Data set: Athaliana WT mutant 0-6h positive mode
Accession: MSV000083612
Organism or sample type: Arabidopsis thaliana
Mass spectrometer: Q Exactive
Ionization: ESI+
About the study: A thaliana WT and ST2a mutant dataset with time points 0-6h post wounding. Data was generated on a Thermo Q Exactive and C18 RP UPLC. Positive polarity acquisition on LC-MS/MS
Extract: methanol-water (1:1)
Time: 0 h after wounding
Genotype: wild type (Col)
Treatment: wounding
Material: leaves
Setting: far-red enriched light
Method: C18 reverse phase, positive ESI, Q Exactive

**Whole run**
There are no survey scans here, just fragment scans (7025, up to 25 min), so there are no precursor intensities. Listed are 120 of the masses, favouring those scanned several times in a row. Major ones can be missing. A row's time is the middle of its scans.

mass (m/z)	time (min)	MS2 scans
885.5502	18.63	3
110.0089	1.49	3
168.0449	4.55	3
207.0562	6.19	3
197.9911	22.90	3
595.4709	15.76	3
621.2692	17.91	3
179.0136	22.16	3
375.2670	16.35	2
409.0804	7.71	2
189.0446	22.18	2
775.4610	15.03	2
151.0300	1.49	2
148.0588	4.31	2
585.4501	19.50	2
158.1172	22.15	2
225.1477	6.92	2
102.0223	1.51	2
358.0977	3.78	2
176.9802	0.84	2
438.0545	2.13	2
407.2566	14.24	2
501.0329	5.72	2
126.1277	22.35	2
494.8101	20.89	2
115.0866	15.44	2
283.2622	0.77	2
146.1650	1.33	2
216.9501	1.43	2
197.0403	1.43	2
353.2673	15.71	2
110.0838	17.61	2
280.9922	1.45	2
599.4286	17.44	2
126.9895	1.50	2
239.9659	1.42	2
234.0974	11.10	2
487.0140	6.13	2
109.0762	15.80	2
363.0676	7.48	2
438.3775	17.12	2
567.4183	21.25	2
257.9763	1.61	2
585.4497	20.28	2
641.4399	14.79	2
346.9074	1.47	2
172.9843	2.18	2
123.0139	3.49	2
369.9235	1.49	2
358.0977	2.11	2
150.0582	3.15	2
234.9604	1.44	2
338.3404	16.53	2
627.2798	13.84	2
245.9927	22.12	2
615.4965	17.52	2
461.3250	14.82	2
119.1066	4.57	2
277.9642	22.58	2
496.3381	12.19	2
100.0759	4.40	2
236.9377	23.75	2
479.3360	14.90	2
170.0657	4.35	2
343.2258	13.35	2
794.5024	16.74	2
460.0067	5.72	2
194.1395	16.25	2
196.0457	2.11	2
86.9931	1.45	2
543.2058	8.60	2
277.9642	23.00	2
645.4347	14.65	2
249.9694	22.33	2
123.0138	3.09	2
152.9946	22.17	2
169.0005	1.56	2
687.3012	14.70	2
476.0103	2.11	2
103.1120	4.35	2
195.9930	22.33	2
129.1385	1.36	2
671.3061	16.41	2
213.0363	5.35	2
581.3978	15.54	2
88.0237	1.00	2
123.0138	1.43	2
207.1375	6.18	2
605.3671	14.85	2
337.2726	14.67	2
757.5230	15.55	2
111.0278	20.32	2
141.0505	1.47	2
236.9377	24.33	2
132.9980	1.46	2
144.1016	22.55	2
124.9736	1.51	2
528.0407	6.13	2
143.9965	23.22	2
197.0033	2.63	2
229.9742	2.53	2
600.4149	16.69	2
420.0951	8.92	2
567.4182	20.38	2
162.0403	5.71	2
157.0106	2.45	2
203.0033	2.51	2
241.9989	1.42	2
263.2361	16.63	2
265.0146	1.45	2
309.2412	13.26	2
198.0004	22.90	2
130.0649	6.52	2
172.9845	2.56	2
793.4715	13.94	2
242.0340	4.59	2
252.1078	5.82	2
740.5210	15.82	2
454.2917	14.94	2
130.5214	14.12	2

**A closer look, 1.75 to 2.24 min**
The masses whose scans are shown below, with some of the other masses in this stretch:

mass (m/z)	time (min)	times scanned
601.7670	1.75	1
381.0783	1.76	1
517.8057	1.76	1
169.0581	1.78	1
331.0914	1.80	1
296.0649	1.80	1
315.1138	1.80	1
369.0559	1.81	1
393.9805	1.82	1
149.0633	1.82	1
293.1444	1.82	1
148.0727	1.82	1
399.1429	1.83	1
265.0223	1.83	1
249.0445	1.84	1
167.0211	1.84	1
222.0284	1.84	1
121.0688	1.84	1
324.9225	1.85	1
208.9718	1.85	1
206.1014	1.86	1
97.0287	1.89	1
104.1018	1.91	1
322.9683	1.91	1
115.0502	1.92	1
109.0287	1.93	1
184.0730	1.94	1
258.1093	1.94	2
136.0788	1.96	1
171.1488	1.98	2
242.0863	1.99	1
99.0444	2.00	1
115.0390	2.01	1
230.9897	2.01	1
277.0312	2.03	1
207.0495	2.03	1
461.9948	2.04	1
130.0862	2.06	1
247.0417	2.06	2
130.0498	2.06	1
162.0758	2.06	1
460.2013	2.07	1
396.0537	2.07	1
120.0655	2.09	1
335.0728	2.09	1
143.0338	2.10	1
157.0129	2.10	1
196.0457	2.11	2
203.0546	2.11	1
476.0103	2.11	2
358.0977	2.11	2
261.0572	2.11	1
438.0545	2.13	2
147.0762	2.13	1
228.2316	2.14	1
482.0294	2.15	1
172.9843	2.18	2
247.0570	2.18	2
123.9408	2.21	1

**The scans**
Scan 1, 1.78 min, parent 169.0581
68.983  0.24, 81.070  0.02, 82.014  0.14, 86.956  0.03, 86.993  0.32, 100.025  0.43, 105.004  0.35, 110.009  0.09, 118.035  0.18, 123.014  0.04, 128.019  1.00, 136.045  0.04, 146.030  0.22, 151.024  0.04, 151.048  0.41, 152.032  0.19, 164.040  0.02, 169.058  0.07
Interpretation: Tentatively Glutamine, NC(=O)CCC(N)C(=O)O or a related isomer (C5H10N2O3, [M+Na]+).
Chance of each structure for C5H10N2O3 [M+Na]+:
- Glutamine, NC(=O)CCC(N)C(=O)O, p=29%
- Isoglutamine, NC(=O)C(N)CCC(=O)O, p=4%
- none of these, p=67%
Fragment ions:
- 169.058 = C5H10N2NaO3+ precursor
- 152.032 = C5H7NNaO3+ (NH3 lost)
- 151.048 = C5H8N2NaO2+ (H2O lost)

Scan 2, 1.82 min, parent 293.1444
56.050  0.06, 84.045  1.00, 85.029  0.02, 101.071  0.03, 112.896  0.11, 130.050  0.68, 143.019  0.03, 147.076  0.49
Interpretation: Appears at about the same time as scan 1, and together they fit one molecule, C5H10N2O3, as [M+Na]+ there and [2M+H]+ here. So this ion is probably C10H21N4O6+.
Fragment ions:
- 147.076 = C5H11N2O3+ (C5H10N2O3 lost)
- 130.050 = C5H8NO3+ (C5H13N3O3 lost)
- 84.045 = C4H6NO+
- 56.050 = C3H6N+

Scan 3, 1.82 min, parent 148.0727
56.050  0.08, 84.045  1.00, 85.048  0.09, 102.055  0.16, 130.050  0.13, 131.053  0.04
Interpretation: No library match. No formula scored well. Fragments with one fitting formula: 102.055 C4H8NO2+, 84.045 C4H6NO+, 56.050 C3H6N+.

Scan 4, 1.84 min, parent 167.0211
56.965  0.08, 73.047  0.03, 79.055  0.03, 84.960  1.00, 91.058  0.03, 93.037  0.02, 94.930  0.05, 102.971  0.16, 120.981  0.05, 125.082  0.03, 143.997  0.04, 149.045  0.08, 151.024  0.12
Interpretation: Likely calcium adduct ion: CaCH9N3O4+.

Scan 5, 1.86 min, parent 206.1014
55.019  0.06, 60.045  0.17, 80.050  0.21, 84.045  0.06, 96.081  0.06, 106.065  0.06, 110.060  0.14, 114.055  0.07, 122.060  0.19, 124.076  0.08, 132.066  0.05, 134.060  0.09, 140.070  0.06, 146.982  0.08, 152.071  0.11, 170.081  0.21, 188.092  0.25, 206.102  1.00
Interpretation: C8H16NO5+; most likely C8H15NO5 as [M+H]+. No structure assigned.
Chance of each structure for C8H15NO5 [M+H]+:
- Casuarine, OCC1C(O)C(O)C2C(O)C(O)CN12, p=13%
- uniflorine A, OC1CN2CC(O)C(O)C2C(O)C1O, p=4%
- none of these, p=83%
Fragment ions:
- 206.102 = C8H16NO5+ precursor
- 188.092 = C8H14NO4+ (H2O lost)
- 170.081 = C8H12NO3+ (2 H2O lost)
- 152.071 = C8H10NO2+ (3 H2O lost)
- 140.070 = C7H10NO2+
- 134.060 = C8H8NO+
- 132.066 = C5H10NO3+ (C3H6O2 lost)
- 124.076 = C7H10NO+
- 122.060 = C7H8NO+
- 114.055 = C5H8NO2+ (C3H8O3 lost)
- 110.060 = C6H8NO+
- 106.065 = C7H8N+
- 96.081 = C6H10N+ (C2H6O5 lost)
- 84.045 = C4H6NO+ (C4H10O4 lost)
- 80.050 = C5H6N+
- 60.045 = C2H6NO+ (C6H10O4 lost)
- 55.019 = C3H3O+ (C5H13NO4 lost)

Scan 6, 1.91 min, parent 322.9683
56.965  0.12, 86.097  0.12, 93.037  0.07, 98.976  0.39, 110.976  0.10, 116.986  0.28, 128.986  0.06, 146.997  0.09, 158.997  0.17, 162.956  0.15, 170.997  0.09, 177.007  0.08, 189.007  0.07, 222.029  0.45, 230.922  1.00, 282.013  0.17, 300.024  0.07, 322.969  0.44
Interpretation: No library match. No formula scored well. Fragments with one fitting formula: 86.097 C5H12N+.

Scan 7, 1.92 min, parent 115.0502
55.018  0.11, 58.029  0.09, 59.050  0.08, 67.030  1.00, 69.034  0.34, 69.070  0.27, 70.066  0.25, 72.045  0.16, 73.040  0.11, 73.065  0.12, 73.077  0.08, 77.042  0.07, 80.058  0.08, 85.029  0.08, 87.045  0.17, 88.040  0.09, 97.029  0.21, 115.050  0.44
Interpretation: C4H7N2O2+; most likely C4H6N2O2 as [M+H]+. No structure assigned.
Fragment ions:
- 115.050 = C4H7N2O2+ precursor
- 88.040 = C3H6NO2+ (HCN lost)
- 73.040 = C2H5N2O+ (C2H2O lost)
- 72.045 = C3H6NO+ (HNCO lost)
- 67.030 = C3H3N2+ (CH4O2 lost)
- 59.050 = C3H7O+ (CN2O lost)
- 58.029 = C2H4NO+ (C2H3NO lost)
- 55.018 = C3H3O+ (CH4N2O lost)

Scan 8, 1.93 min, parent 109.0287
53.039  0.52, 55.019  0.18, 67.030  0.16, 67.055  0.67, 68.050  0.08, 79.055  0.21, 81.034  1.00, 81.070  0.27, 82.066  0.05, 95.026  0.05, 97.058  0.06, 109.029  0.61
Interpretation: Composition C6H5O2+; not identified further.
Chance of each structure:
- 5-Hydroxymethyl-2-furancarboxaldehyde, O=Cc1ccc(CO)o1 as [M+H-H2O]+, p=35%
- 1,4-benzoquinone, O=C1C=CC(=O)C=C1 as [M+H]+, p=4%
- none of these, p=61%
Fragment ions:
- 109.029 = C6H5O2+ precursor
- 81.034 = C5H5O+ (CO lost)
- 55.019 = C3H3O+ (C3H2O lost)
- 53.039 = C4H5+ (C2O2 lost)

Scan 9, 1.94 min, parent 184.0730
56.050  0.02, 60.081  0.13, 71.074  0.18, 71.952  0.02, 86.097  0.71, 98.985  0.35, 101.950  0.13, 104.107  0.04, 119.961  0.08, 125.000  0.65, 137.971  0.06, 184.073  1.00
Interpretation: Phosphocholine, C5H15NO4P, [M]+, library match (level 2). SMILES OP(=O)(O)OCC[N+](C)(C)C. (Organonitrogen compounds).
Fragment ions:
- 184.073 = C5H15NO4P+ precursor
- 125.000 = C2H6O4P+ (C3H9N lost)
- 104.107 = C5H14NO+ choline
- 98.985 = H4O4P+ (C5H11N lost)
- 86.097 = C5H12N+ (H3PO4 lost)
- 60.081 = C3H10N+ protonated trimethylamine
- 56.050 = C3H6N+

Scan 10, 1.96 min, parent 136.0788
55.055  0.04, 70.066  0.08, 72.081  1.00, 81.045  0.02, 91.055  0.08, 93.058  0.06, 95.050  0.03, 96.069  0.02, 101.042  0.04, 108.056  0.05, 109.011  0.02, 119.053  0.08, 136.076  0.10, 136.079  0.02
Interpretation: C5H14NOS+; most likely C5H13NOS as [M+H]+. No structure assigned.
Chance of each structure for C5H13NOS [M+H]+:
- 4-methylsulfinylbutan-1-amine, CS(=O)CCCCN, p=20%
- none of these, p=80%
Fragment ions:
- 136.079 = C5H14NOS+ precursor
- 119.053 = C5H11OS+ (NH3 lost)
- 101.042 = C5H9S+ (H2O + NH3 lost)
- 72.081 = C4H10N+ (CH4OS lost)
- 70.066 = C4H8N+

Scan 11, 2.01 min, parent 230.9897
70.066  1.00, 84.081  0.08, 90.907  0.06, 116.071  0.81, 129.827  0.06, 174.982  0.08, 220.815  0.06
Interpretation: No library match. No formula scored well.

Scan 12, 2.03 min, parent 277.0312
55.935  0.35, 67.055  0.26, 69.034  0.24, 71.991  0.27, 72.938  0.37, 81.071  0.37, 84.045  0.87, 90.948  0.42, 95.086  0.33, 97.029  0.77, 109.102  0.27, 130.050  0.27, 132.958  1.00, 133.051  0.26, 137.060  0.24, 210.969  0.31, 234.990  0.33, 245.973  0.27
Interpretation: Best ion formula, uncertain: C6H14O10P+.

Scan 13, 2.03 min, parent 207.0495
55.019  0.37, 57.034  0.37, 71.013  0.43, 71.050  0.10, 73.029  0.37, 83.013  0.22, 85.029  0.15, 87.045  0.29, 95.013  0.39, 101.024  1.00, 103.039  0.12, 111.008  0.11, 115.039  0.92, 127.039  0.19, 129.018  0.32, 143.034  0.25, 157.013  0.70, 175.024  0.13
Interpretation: C7H11O7+; most likely C7H10O7 as [M+H]+. No structure assigned.
Fragment ions:
- 175.024 = C6H7O6+ (CH4O lost)
- 157.013 = C6H5O5+
- 143.034 = C6H7O4+ (CH2O2 + H2O lost)
- 129.018 = C5H5O4+ (C2H6O3 lost)
- 127.039 = C6H7O3+ (CH4O4 lost)
- 115.039 = C5H7O3+ (C2H4O4 lost)
- 111.008 = C5H3O3+
- 103.039 = C4H7O3+ (C3H4O4 lost)
- 101.024 = C4H5O3+ (C3H6O4 lost)
- 95.013 = C5H3O2+
- 87.045 = C4H7O2+ (C3H4O5 lost)
- 85.029 = C4H5O2+ (C3H6O5 lost)
- 83.013 = C4H3O2+ (C3H8O5 lost)
- 73.029 = C3H5O2+ (C4H6O5 lost)
- 71.050 = C4H7O+ (C3H4O6 lost)
- 71.013 = C3H3O2+ (C4H8O5 lost)
- 57.034 = C3H5O+ (C4H6O6 lost)
- 55.019 = C3H3O+ (C4H8O6 lost)

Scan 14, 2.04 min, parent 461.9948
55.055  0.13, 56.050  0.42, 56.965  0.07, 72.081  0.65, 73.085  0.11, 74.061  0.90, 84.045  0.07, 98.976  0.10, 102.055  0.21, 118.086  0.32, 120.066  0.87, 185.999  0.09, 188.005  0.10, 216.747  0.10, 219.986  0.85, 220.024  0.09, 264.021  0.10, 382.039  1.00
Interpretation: Tentatively Glucoiberin, C[S+]([O-])CCCC(=NOS(=O)(=O)O)SC1OC(CO)C(O)C(O)C1O or a related isomer (C11H21NO10S3, [M+K]+).
Chance of each structure for C11H21NO10S3 [M+K]+:
- Glucoiberin, C[S+]([O-])CCCC(=NOS(=O)(=O)O)SC1OC(CO)C(O)C(O)C1O, p=36%
- none of these, p=64%
Fragment ions:
- 382.039 = C11H21KNO7S2+ (SO3 lost)
- 264.021 = C5H14NO7S2+ (C6H7KO3S lost)
- 220.024 = C6H15KNOS2+
- 185.999 = C5H9KNO2S+
- 120.066 = C4H10NO3+
- 118.086 = C5H12NO2+
- 102.055 = C4H8NO2+
- 98.976 = H3O4S+
- 84.045 = C4H6NO+
- 74.061 = C3H8NO+
- 72.081 = C4H10N+
- 56.050 = C3H6N+
- 55.055 = C4H7+

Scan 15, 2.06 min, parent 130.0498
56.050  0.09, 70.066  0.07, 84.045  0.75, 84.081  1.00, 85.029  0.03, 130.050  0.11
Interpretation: Composition C5H8NO3+; not identified further.

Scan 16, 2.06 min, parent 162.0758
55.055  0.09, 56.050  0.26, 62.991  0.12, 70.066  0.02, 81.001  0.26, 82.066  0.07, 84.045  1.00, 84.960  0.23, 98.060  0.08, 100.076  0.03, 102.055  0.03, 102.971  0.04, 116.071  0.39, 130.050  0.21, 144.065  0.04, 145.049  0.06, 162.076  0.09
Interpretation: C6H12NO4+; most likely C6H11NO4 as [M+H]+. No structure assigned.
Chance of each structure for C6H11NO4 [M+H]+:
- Glutamic acid gamma methyl ester, COC(=O)CCC(N)C(=O)O, p=36%
- Aminoadipate, NC(CCCC(=O)O)C(=O)O, p=11%
- none of these, p=53%
Fragment ions:
- 162.076 = C6H12NO4+ precursor
- 145.049 = C6H9O4+ (NH3 lost)
- 130.050 = C5H8NO3+ (CH4O lost)
- 116.071 = C5H10NO2+ (CH2O2 lost)
- 98.060 = C5H8NO+ (CH2O2 + H2O lost)
- 84.045 = C4H6NO+ (C2H6O3 lost)
- 82.066 = C5H8N+ (CH4O4 lost)
- 56.050 = C3H6N+ (C3H6O4 lost)
- 55.055 = C4H7+ (C2H5NO4 lost)

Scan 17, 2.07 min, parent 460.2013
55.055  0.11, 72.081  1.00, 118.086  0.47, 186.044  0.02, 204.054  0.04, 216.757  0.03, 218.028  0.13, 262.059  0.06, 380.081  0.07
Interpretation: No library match. No formula scored well. Fragments with one fitting formula: 118.086 C5H12NO2+, 72.081 C4H10N+, 55.055 C4H7+.

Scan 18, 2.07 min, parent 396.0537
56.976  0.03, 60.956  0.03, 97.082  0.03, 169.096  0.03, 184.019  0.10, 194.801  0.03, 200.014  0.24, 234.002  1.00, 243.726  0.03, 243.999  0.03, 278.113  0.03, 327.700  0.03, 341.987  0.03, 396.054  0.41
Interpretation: C12H23KNO7S2+; most likely C12H23NO7S2 as [M+K]+. No structure assigned. Likely class: Organooxygen compounds. This ion alone may not settle the call.
Fragment ions:
- 396.054 = C12H23KNO7S2+ precursor
- 200.014 = C6H11KNO2S+ (C6H12O5S lost)
- 184.019 = C6H11KNOS+

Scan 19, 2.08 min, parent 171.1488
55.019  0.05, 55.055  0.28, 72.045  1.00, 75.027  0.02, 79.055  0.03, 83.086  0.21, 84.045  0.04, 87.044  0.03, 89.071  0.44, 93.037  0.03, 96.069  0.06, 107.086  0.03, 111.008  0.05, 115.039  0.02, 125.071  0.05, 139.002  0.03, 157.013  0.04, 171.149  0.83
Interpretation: C9H19N2O+; most likely C9H18N2O as [M+H]+. No structure assigned.
Chance of each structure for C9H18N2O [M+H]+:
- 3-Cyclohexyl-1,1-dimethylurea, CN(C)C(=O)NC1CCCCC1, p=36%
- none of these, p=64%
Fragment ions:
- 171.149 = C9H19N2O+ precursor
- 89.071 = C3H9N2O+ (C6H10 lost)
- 84.045 = C4H6NO+ (C5H13N lost)
- 83.086 = C6H11+ (C3H8N2O lost)
- 72.045 = C3H6NO+ (C6H13N lost)
- 55.055 = C4H7+ (C5H12N2O lost)
- 55.019 = C3H3O+ (C6H16N2 lost)

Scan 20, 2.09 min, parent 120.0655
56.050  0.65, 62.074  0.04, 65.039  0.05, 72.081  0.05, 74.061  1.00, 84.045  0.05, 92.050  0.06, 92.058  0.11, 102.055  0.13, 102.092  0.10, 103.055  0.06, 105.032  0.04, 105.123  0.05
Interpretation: Composition C4H10NO3+; not identified further.
Fragment ions:
- 102.055 = C4H8NO2+ (H2O lost)
- 84.045 = C4H6NO+ (2 H2O lost)
- 74.061 = C3H8NO+ (CH2O2 lost)
- 56.050 = C3H6N+ (CH2O2 + H2O lost)

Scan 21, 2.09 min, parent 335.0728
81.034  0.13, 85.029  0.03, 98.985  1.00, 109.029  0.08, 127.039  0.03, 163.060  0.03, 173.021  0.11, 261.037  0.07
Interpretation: C9H20O11P+; most likely C9H19O11P as [M+H]+. No structure assigned. Likely class: Glycerophospholipids.
Chance of each structure for C9H19O11P [M+H]+:
- Glycerylphosphoinositol, O=P(O)(OCC(O)CO)OC1C(O)C(O)C(O)C(O)C1O, p=32%
- O=P(O)(OCC(O)CO)OC1OC(CO)C(O)C(O)C1O, p=4%
- O=P(O)(OC(CO)CO)OC1C(O)C(O)C(O)C(O)C1O (in silico), p=3%
- none of these, p=61%
Fragment ions:
- 261.037 = C6H14O9P+ (C3H6O2 lost)
- 173.021 = C3H10O6P+ (C6H10O5 lost)
- 109.029 = C6H5O2+
- 98.985 = H4O4P+
- 81.034 = C5H5O+

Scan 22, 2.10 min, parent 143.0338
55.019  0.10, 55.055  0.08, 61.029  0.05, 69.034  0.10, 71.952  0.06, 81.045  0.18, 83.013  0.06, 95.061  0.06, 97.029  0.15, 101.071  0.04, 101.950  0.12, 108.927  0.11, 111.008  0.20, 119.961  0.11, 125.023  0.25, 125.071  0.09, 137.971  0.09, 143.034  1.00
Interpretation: C6H7O4+; most likely C6H6O4 as [M+H]+. No structure assigned.

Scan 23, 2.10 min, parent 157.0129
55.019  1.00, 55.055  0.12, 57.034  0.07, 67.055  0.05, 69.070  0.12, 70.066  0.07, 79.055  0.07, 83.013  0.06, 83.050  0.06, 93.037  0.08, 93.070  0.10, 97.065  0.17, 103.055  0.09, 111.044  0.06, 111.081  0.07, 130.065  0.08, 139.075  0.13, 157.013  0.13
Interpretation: Composition C6H5O5+; not identified further. Possibly formed in the source.
Fragment ions:
- 157.013 = C6H5O5+ precursor
- 83.013 = C4H3O2+ (C2H2O3 lost)
- 57.034 = C3H5O+ (C3O4 lost)
- 55.019 = C3H3O+ (C3H2O4 lost)

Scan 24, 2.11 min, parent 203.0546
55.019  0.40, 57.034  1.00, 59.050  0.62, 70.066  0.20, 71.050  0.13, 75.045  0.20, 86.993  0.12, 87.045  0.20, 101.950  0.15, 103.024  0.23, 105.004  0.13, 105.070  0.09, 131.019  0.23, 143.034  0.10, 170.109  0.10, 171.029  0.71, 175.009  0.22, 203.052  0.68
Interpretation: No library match. No formula scored well. Precursor loses CH4O to 171.029. Fragments with one fitting formula: 105.070 C8H9+, 87.045 C4H7O2+, 75.045 C3H7O2+, 71.050 C4H7O+, 59.050 C3H7O+, 57.034 C3H5O+, 55.019 C3H3O+.

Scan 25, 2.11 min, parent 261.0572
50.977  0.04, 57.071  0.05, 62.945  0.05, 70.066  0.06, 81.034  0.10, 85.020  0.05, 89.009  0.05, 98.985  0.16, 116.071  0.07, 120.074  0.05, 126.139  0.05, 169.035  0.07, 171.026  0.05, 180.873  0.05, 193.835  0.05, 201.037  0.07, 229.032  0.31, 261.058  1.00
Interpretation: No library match. No formula scored well. Precursor loses CH4O to 229.032, C2H4O2 to 201.037. Fragments with one fitting formula: 81.034 C5H5O+, 57.071 C4H9+.

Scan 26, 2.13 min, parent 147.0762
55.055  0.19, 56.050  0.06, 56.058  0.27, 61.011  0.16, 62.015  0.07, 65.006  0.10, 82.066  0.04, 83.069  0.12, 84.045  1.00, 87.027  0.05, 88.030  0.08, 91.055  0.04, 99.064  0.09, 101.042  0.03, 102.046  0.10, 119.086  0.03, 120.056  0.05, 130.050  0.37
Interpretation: [M+H]+ of C5H10N2O3; best candidate, uncertain: Glutamine, NC(=O)CCC(N)C(=O)O. Likely class: Carboxylic acids and derivatives.
Chance of each structure for C5H10N2O3 [M+H]+:
- Glutamine, NC(=O)CCC(N)C(=O)O, p=50%
- none of these, p=50%
Fragment ions:
- 130.050 = C5H8NO3+ (NH3 lost)
- 84.045 = C4H6NO+ (CH5NO2 lost)
- 56.050 = C3H6N+ (C2H5NO3 lost)
- 55.055 = C4H7+ (CH4N2O3 lost)

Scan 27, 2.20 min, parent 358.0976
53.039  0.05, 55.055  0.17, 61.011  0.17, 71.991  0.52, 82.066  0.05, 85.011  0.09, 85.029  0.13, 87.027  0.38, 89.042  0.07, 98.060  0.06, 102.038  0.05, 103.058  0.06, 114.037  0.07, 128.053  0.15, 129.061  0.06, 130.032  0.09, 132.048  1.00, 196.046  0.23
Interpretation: Appears at about the same time as scan 18, and the two masses fit one molecule, C12H23NO7S2, as [M+K]+ there and [M+H]+ here. C12H23NO7S2, [M+H]+: CS(=O)CCCCC(=NO)SC1OC(CO)C(O)C(O)C1O or an isomer (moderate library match).
Fragment ions:
- 132.048 = C5H10NOS+
- 130.032 = C5H8NOS+
- 128.053 = C6H10NS+
- 103.058 = C5H11S+
- 102.038 = C4H8NS+
- 98.060 = C5H8NO+
- 87.027 = C4H7S+
- 85.011 = C4H5S+
- 61.011 = C2H5S+

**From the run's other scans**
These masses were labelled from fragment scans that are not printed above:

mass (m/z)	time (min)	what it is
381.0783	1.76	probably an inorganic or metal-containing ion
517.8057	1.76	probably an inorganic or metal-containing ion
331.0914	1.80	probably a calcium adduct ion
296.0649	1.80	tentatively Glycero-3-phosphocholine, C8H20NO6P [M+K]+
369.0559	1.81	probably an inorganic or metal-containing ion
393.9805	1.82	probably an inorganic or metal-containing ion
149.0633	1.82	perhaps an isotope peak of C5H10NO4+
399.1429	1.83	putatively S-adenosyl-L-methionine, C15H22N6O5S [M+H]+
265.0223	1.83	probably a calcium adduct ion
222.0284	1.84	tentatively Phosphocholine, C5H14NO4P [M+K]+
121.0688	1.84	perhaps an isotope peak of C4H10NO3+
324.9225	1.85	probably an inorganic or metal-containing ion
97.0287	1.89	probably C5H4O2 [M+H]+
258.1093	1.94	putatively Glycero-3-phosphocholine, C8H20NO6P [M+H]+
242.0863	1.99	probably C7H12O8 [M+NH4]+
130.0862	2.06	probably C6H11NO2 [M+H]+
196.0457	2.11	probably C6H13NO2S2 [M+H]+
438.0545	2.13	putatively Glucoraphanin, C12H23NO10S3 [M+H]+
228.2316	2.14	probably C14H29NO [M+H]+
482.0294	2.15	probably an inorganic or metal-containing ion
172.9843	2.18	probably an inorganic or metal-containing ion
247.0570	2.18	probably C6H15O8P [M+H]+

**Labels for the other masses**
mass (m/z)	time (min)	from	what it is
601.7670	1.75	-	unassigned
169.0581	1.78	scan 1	tentatively Glutamine or an isomer, C5H10N2O3 [M+Na]+
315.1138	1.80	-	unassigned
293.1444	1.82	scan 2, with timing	probably [2M+H]+ of the molecule that gives 169.0581 (tentatively Glutamine or an isomer)
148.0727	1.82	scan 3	unassigned
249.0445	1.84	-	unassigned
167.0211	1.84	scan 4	probably a calcium adduct ion
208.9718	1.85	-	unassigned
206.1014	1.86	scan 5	probably C8H15NO5 [M+H]+
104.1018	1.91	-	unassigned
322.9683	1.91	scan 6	unassigned
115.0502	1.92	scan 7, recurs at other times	probably C4H6N2O2 [M+H]+ (perhaps background, or a peak's tail)
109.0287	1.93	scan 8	C6H5O2+
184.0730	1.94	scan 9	putatively Phosphocholine, C5H15NO4P [M]+
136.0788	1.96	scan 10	probably C5H13NOS [M+H]+
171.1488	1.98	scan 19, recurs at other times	probably C9H18N2O [M+H]+ (perhaps background, or a peak's tail)
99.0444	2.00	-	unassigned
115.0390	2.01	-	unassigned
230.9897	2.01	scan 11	unassigned
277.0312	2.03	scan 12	tentatively C6H14O10P+
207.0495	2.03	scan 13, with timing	probably [M+H-H2O]+ of the molecule that gives 242.0863 (C7H12O8)
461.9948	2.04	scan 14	tentatively Glucoiberin or an isomer, C11H21NO10S3 [M+K]+
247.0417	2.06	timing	probably [M+Na]+ of the molecule that gives 242.0863 (C7H12O8)
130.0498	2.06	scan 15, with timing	probably [M+H-NH3]+ of the molecule that gives 147.0762 (tentatively Glutamine)
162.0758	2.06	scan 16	probably C6H11NO4 [M+H]+
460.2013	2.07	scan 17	unassigned
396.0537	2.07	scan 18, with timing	probably [M+K]+ of the molecule that gives 358.0977 (tentatively CS(=O)CCCCC(=NO)SC1OC(CO)C(O)C(O)C1O or an isomer)
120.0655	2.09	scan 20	C4H10NO3+
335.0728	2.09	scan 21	probably C9H19O11P [M+H]+
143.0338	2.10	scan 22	probably C6H6O4 [M+H]+
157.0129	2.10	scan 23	probably C6H5O5+
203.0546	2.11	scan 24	unassigned
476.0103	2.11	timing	probably [M+K]+ of the molecule that gives 438.0545 (putatively Glucoraphanin)
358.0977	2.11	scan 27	tentatively CS(=O)CCCCC(=NO)SC1OC(CO)C(O)C(O)C1O or an isomer, C12H23NO7S2 [M+H]+
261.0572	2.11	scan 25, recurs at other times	unassigned (perhaps background, or a peak's tail)
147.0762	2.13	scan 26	tentatively Glutamine, C5H10N2O3 [M+H]+
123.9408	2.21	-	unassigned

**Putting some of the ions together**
- At 1.78 min, 2 masses probably come from one molecule, tentatively Glutamine or an isomer (C5H10N2O3): 169.0581 [M+Na]+ and 293.1444 [2M+H]+.
- At 1.99 min, 3 masses probably come from one molecule, C7H12O8: 242.0863 [M+NH4]+, 247.0417 [M+Na]+ and 207.0495 [M+H-H2O]+.
- At 2.11 min, 2 masses probably come from one molecule, tentatively CS(=O)CCCCC(=NO)SC1OC(CO)C(O)C(O)C1O or an isomer (C12H23NO7S2): 358.0977 [M+H]+ and 396.0537 [M+K]+.
- At 2.13 min, 2 masses probably come from one molecule, putatively Glucoraphanin (C12H23NO10S3): 438.0545 [M+H]+ and 476.0103 [M+K]+.
- At 2.13 min, 2 masses probably come from one molecule, tentatively Glutamine (C5H10N2O3): 147.0762 [M+H]+ and 130.0498 [M+H-NH3]+.